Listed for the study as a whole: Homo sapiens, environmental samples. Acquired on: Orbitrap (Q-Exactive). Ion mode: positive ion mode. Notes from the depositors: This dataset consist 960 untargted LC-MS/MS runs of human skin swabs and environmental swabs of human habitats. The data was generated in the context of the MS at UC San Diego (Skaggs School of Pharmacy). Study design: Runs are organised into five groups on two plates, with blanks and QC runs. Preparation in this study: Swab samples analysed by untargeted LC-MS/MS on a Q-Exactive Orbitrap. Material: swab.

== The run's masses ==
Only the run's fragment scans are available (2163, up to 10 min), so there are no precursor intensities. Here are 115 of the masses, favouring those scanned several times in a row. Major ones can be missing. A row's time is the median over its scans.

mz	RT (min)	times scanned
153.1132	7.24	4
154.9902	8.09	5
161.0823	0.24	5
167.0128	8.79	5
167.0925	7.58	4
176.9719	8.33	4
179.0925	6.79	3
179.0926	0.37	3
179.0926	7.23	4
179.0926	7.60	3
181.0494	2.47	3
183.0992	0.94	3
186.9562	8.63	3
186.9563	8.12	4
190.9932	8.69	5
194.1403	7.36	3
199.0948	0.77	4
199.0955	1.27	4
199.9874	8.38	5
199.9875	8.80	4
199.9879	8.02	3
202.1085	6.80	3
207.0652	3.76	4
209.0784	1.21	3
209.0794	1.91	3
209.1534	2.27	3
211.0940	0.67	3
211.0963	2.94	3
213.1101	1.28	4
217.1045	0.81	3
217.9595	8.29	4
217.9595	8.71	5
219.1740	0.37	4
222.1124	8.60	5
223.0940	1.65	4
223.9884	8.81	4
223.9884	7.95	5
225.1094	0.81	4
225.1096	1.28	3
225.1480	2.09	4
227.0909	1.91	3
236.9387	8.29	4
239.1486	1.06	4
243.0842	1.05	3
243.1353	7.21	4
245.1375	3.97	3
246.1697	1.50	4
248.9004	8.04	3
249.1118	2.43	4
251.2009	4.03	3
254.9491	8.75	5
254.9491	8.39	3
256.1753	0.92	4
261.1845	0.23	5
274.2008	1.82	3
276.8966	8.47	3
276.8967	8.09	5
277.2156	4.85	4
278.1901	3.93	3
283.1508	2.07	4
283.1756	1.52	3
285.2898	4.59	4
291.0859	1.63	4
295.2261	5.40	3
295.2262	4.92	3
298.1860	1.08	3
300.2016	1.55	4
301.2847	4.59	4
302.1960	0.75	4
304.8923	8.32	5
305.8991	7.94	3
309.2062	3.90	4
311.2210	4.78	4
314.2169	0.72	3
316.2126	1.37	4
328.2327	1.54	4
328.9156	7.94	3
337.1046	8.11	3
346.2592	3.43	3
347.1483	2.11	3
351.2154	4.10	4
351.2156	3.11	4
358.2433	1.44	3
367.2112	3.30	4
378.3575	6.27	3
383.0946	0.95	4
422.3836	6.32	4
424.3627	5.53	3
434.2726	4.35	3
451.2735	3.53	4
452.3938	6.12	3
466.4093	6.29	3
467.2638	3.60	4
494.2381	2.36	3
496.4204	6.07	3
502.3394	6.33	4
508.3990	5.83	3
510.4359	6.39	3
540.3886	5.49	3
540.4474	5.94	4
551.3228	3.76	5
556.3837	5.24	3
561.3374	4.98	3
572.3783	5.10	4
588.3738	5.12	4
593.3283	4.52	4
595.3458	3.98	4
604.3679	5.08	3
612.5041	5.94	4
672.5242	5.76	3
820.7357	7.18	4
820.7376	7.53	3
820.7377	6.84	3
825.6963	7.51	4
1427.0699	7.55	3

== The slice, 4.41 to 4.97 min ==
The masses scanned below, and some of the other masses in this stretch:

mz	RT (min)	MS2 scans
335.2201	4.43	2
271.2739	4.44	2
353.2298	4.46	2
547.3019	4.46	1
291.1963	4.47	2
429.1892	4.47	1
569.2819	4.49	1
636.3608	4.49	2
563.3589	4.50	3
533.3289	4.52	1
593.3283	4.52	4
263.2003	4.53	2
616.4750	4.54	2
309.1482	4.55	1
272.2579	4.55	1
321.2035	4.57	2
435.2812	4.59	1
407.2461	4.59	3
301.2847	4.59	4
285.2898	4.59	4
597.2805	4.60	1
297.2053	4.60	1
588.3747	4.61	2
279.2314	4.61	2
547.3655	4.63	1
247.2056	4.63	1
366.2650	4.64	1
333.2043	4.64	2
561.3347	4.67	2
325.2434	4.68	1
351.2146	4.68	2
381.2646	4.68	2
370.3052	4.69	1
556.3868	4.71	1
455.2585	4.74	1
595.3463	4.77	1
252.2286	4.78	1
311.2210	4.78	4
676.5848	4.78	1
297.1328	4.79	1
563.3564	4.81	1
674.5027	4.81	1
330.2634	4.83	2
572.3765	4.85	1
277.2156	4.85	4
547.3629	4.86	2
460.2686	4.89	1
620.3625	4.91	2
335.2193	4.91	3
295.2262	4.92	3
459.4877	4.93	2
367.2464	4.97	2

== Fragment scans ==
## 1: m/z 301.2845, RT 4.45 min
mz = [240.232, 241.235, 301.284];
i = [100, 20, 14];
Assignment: [M+H]+ of C17H36N2O2; probably lauramidopropyl dimethylamine oxide, CCCCCCCCCCCC(=O)NCCC[N+](C)(C)[O-] or a near isomer.
Annotated peaks:
301.284: C17H37N2O2+ precursor
240.232: C15H30NO+

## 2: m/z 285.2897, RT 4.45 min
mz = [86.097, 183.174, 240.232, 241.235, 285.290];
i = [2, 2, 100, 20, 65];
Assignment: [M+H]+ of C17H36N2O; probably N-[3-(Dimethylamino)propyl]dodecanamide, CCCCCCCCCCCC(=O)NCCCN(C)C or a near isomer.
Annotated peaks:
285.290: C17H37N2O+ precursor
240.232: C15H30NO+

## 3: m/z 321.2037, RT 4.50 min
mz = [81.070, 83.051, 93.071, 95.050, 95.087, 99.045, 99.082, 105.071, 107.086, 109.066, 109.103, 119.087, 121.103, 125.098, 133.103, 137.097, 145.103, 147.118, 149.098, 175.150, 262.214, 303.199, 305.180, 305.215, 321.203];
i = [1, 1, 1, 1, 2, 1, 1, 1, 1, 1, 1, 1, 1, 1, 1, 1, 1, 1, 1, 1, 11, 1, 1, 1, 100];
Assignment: Ion formula probably C17H30NaO4+. Another ion of the same compound would help confirm this.

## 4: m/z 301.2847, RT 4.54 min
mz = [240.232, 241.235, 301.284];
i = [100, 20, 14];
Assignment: [M+H]+ of C17H36N2O2; probably lauramidopropyl dimethylamine oxide, CCCCCCCCCCCC(=O)NCCC[N+](C)(C)[O-] or a near isomer. Likely class: Fatty Acyls.
Annotated peaks:
301.284: C17H37N2O2+ precursor
240.232: C15H30NO+

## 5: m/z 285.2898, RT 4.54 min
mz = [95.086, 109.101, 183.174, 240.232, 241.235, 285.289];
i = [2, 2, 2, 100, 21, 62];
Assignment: [M+H]+ of C17H36N2O; probably N-[3-(Dimethylamino)propyl]dodecanamide, CCCCCCCCCCCC(=O)NCCCN(C)C or a near isomer.
Annotated peaks:
285.289: C17H37N2O+ precursor
240.232: C15H30NO+

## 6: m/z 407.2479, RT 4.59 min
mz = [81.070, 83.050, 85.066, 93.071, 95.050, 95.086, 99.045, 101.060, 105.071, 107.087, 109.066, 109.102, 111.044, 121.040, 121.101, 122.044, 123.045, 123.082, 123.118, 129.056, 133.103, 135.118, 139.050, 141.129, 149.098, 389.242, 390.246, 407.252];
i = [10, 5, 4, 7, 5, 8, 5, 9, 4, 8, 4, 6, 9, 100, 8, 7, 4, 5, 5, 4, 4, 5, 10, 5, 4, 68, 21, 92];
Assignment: Small ions: 139.050 C6H7N2O2+, 121.101 C9H13+, 111.044 C6H7O2+, 109.102 C8H13+, 101.060 C5H9O2+, 95.086 C7H11+, 95.050 C6H7O+, 81.070 C6H9+. Formula: undetermined. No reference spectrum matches.

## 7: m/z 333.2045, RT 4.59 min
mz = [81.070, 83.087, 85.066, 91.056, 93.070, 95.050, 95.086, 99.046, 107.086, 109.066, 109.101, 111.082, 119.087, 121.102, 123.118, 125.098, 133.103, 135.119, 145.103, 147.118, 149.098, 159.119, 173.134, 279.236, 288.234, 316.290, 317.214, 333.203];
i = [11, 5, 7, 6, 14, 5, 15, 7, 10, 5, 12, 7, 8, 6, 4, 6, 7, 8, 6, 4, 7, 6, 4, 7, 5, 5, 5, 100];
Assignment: Small ions: 123.118 C9H15+, 109.101 C8H13+, 107.086 C8H11+, 95.086 C7H11+, 93.070 C7H9+, 81.070 C6H9+. Formula: undetermined. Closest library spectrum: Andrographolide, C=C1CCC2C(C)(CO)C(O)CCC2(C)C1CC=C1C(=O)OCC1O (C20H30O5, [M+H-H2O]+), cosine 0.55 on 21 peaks; too weak to name it.

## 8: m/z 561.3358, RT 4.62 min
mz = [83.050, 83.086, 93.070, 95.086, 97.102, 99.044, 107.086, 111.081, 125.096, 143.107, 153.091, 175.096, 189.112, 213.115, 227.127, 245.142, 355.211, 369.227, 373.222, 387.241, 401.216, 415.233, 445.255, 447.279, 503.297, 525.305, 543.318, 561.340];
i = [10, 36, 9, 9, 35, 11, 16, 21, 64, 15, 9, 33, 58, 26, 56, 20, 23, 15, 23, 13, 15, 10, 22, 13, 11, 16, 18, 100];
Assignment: Small ions: 125.096 C8H13O+, 111.081 C7H11O+, 107.086 C8H11+, 99.044 C5H7O2+, 97.102 C7H13+, 95.086 C7H11+, 93.070 C7H9+, 83.086 C6H11+, 83.050 C5H7O+. Formula: undetermined. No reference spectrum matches.

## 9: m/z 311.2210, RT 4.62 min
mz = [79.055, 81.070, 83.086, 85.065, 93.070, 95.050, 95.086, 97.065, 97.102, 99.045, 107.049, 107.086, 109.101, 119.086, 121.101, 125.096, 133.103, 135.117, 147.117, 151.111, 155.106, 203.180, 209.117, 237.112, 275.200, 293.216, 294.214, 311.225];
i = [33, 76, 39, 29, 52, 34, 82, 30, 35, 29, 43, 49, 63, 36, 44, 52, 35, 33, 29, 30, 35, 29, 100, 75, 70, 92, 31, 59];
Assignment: Precursor loses 2 H2O to 275.200. Small ions: 147.117 C11H15+, 135.117 C10H15+, 125.096 C8H13O+, 121.101 C9H13+, 119.086 C9H11+, 109.101 C8H13+, 107.086 C8H11+, 107.049 C7H7O+, 99.045 C5H7O2+, 97.102 C7H13+, 97.065 C6H9O+, 95.086 C7H11+, 95.050 C6H7O+, 93.070 C7H9+, 85.065 C5H9O+, 83.086 C6H11+, 81.070 C6H9+, 79.055 C6H7+. Formula: undetermined. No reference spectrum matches.

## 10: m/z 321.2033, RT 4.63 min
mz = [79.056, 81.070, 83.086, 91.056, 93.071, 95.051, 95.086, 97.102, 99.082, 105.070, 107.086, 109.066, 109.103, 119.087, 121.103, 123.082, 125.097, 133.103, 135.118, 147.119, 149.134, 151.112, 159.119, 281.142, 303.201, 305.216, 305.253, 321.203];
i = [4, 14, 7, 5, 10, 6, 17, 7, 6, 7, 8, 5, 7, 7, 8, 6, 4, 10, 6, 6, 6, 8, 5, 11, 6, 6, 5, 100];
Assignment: Ion formula probably C17H30NaO4+. Another ion of the same compound would help confirm this.

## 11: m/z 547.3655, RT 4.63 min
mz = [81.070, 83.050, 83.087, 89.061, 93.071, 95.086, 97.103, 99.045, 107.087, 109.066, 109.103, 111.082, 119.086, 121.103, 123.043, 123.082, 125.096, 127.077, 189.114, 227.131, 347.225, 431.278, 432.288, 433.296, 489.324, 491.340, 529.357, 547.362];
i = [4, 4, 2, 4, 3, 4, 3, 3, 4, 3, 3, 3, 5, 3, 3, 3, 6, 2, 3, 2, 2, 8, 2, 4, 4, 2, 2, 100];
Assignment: Precursor loses H2O to 529.357. Small ions: 125.096 C8H13O+, 119.086 C9H11+, 95.086 C7H11+, 81.070 C6H9+. Formula: undetermined. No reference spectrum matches.

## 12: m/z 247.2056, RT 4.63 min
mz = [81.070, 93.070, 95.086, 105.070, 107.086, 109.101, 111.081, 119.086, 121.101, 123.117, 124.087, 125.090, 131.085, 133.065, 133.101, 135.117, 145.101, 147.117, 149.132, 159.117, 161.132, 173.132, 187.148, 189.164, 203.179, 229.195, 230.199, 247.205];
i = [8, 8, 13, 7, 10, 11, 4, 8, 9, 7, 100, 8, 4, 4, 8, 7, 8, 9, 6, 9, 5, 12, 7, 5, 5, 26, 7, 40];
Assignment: Ion formula C17H27O+; adduct and structure open.

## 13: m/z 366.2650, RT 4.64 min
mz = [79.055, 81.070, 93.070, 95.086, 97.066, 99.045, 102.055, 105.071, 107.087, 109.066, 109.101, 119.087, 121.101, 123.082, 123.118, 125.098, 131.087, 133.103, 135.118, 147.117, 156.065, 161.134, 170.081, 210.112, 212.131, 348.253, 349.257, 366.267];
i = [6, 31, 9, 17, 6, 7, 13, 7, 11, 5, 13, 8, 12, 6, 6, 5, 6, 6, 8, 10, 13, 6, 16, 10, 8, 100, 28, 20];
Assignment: Ion formula probably C21H36NO4+. A better scan would help confirm this.
Annotated peaks:
366.267: C21H36NO4+ precursor
348.253: C21H34NO3+
210.112: C11H16NO3+
170.081: C8H12NO3+
156.065: C7H10NO3+
147.117: C11H15+
121.101: C9H13+
109.101: C8H13+
102.055: C4H8NO2+
95.086: C7H11+
93.070: C7H9+
81.070: C6H9+

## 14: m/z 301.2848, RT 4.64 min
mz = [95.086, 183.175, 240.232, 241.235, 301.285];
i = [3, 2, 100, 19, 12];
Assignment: [M+H]+ of C17H36N2O2; probably lauramidopropyl dimethylamine oxide, CCCCCCCCCCCC(=O)NCCC[N+](C)(C)[O-] or a near isomer.
Annotated peaks:
301.285: C17H37N2O2+ precursor
240.232: C15H30NO+

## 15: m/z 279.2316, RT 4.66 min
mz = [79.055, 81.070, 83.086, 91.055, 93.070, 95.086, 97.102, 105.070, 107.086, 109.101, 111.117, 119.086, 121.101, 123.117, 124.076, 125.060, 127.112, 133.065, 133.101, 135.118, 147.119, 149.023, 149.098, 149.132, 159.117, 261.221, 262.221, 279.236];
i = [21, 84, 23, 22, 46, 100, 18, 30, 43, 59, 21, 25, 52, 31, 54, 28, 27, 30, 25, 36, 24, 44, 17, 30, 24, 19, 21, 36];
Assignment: Ion formula C18H31O2+; adduct and structure open.
Annotated peaks:
279.236: C18H31O2+ precursor
261.221: C18H29O+
149.132: C11H17+
133.101: C10H13+
133.065: C9H9O+
127.112: C8H15O+
125.060: C7H9O2+
123.117: C9H15+
121.101: C9H13+
119.086: C9H11+
111.117: C8H15+
109.101: C8H13+
107.086: C8H11+
105.070: C8H9+
97.102: C7H13+
95.086: C7H11+
93.070: C7H9+
91.055: C7H7+
83.086: C6H11+
81.070: C6H9+
79.055: C6H7+

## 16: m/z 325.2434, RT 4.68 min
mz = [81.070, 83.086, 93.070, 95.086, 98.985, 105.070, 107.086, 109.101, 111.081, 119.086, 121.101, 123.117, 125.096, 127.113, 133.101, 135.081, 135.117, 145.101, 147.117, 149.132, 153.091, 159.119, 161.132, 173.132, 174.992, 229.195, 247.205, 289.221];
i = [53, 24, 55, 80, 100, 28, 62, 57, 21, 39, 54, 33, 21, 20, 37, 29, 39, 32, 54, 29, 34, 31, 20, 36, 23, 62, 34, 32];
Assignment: Small ions: 125.096 C8H13O+, 123.117 C9H15+, 121.101 C9H13+, 119.086 C9H11+, 111.081 C7H11O+, 109.101 C8H13+, 107.086 C8H11+, 105.070 C8H9+, 95.086 C7H11+, 93.070 C7H9+, 83.086 C6H11+, 81.070 C6H9+. Formula: undetermined. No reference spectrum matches.

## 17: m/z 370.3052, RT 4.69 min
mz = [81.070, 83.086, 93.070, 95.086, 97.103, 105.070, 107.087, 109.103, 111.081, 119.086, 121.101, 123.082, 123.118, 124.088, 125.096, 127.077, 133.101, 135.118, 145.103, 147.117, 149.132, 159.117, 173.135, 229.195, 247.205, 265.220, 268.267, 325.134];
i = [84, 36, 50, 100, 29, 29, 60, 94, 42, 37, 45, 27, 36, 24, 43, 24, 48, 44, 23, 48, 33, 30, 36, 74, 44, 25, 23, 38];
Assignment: Small ions: 159.117 C12H15+, 149.132 C11H17+, 147.117 C11H15+, 133.101 C10H13+, 125.096 C8H13O+, 121.101 C9H13+, 119.086 C9H11+, 111.081 C7H11O+, 105.070 C8H9+, 95.086 C7H11+, 93.070 C7H9+, 83.086 C6H11+, 81.070 C6H9+. Formula: undetermined. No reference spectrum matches.

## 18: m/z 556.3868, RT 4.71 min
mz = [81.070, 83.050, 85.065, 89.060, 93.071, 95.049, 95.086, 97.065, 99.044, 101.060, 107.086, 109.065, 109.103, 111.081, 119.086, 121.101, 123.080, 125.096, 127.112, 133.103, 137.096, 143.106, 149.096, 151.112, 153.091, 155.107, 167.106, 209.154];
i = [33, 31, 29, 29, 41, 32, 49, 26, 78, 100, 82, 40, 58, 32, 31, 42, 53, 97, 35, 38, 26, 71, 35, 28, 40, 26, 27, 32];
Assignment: Ion formula probably C30H54NO8+. Another ion of the same compound would help confirm this.
Annotated peaks:
209.154: C13H21O2+
167.106: C10H15O2+
155.107: C9H15O2+
153.091: C9H13O2+
151.112: C10H15O+
149.096: C10H13O+
143.106: C8H15O2+
137.096: C9H13O+
127.112: C8H15O+
125.096: C8H13O+
123.080: C8H11O+
121.101: C9H13+
119.086: C9H11+
111.081: C7H11O+
109.065: C7H9O+
107.086: C8H11+
101.060: C5H9O2+
99.044: C5H7O2+
97.065: C6H9O+
95.086: C7H11+
95.049: C6H7O+
85.065: C5H9O+
81.070: C6H9+

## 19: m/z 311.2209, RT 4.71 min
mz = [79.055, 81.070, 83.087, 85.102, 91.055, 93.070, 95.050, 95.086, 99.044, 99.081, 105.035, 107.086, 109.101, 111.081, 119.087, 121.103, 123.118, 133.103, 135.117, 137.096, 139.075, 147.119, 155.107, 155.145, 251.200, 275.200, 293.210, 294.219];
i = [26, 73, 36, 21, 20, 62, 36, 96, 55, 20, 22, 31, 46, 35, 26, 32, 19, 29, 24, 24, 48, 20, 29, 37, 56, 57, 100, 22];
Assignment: Ion formula C18H31O4+; adduct and structure open.
Annotated peaks:
294.219: C18H30O3+•
293.210: C18H29O3+
275.200: C18H27O2+
251.200: C16H27O2+
155.107: C9H15O2+
139.075: C8H11O2+
137.096: C9H13O+
135.117: C10H15+
111.081: C7H11O+
109.101: C8H13+
107.086: C8H11+
99.081: C6H11O+
99.044: C5H7O2+
95.086: C7H11+
95.050: C6H7O+
93.070: C7H9+
91.055: C7H7+
85.102: C6H13+
81.070: C6H9+
79.055: C6H7+

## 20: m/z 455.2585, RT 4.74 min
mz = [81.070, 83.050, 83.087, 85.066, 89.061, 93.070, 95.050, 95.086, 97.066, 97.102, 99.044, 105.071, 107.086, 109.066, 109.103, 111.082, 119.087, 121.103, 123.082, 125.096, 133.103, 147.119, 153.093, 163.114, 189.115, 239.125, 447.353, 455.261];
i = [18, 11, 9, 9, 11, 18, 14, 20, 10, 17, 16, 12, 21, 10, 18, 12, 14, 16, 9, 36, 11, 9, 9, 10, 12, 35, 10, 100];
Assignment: Small ions: 125.096 C8H13O+, 107.086 C8H11+, 99.044 C5H7O2+, 97.102 C7H13+, 95.086 C7H11+, 95.050 C6H7O+, 93.070 C7H9+, 81.070 C6H9+. Formula: undetermined. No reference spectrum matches.

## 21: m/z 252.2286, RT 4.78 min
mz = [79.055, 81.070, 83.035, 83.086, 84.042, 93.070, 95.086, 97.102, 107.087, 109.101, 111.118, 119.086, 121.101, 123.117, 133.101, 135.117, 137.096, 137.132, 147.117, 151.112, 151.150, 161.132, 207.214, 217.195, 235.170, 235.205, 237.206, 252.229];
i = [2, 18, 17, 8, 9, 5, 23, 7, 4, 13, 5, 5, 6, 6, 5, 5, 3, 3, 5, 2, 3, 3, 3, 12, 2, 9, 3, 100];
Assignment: Formula: undetermined. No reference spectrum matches.

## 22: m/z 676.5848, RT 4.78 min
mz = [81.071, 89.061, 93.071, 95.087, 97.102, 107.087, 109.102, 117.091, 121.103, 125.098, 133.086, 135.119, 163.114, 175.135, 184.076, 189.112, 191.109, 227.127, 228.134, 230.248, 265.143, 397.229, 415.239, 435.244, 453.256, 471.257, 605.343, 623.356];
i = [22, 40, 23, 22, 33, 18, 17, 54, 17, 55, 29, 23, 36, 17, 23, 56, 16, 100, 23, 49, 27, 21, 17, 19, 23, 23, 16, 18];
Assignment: Small ions: 133.086 C6H13O3+, 117.091 C6H13O2+, 97.102 C7H13+. Formula: undetermined. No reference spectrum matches.

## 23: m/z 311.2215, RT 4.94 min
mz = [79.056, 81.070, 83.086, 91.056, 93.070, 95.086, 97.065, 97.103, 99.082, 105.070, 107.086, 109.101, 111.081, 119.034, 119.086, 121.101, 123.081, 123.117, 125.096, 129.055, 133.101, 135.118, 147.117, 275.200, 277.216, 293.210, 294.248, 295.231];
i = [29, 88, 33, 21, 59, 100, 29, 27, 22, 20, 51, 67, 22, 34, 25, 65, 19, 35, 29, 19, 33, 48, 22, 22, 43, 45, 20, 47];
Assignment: Ion formula C18H31O4+; adduct and structure open.
Annotated peaks:
293.210: C18H29O3+
275.200: C18H27O2+
147.117: C11H15+
133.101: C10H13+
129.055: C6H9O3+
125.096: C8H13O+
123.117: C9H15+
123.081: C8H11O+
121.101: C9H13+
119.086: C9H11+
119.034: C4H7O4+
111.081: C7H11O+
109.101: C8H13+
107.086: C8H11+
105.070: C8H9+
97.065: C6H9O+
95.086: C7H11+
93.070: C7H9+
83.086: C6H11+
81.070: C6H9+

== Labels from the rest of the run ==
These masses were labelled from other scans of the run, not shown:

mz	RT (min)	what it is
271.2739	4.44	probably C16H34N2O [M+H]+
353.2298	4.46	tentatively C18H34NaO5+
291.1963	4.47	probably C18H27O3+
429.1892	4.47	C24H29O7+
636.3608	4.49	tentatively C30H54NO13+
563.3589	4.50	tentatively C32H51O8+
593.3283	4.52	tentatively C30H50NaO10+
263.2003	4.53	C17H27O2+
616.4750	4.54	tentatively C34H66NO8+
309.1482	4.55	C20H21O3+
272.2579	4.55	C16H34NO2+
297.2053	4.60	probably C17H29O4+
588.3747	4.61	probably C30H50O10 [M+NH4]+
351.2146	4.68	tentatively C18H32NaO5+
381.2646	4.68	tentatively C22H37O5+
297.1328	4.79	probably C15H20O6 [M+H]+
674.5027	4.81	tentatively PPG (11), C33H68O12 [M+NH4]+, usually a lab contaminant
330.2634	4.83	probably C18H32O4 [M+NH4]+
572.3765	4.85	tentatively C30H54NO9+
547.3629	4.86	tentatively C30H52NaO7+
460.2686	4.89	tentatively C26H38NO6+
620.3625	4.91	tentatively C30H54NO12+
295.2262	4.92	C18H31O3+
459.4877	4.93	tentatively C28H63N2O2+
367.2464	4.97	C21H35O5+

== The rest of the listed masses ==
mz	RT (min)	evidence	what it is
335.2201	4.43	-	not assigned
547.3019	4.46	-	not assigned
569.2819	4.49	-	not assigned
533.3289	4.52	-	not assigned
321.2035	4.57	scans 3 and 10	tentatively C17H30NaO4+
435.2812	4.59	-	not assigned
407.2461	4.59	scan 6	not assigned
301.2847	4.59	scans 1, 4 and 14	likely lauramidopropyl dimethylamine oxide or an isomer, C17H36N2O2 [M+H]+, usually a lab contaminant
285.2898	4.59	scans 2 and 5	likely N-[3-(Dimethylamino)propyl]dodecanamide or an isomer, C17H36N2O [M+H]+, usually a lab contaminant
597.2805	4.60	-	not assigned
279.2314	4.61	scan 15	C18H31O2+
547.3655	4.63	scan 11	not assigned
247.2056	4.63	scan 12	probably C17H27O+
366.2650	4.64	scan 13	tentatively C21H36NO4+
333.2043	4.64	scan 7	not assigned
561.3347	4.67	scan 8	not assigned
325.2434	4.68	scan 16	not assigned
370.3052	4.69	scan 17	not assigned
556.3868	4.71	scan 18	tentatively C30H54NO8+
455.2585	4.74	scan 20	not assigned
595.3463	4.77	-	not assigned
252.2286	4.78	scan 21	not assigned
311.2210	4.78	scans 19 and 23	C18H31O4+
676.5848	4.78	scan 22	not assigned
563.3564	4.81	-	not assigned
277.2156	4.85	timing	probably [M+H-2H2O]+ of the molecule that gives 330.2634 (C18H32O4)
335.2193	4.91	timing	probably [M+Na]+ of the molecule that gives 330.2634 (C18H32O4)

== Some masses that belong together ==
- At 4.83 min, 3 masses probably come from one molecule, C18H32O4: 330.2634 [M+NH4]+, 335.2193 [M+Na]+ and 277.2156 [M+H-2H2O]+.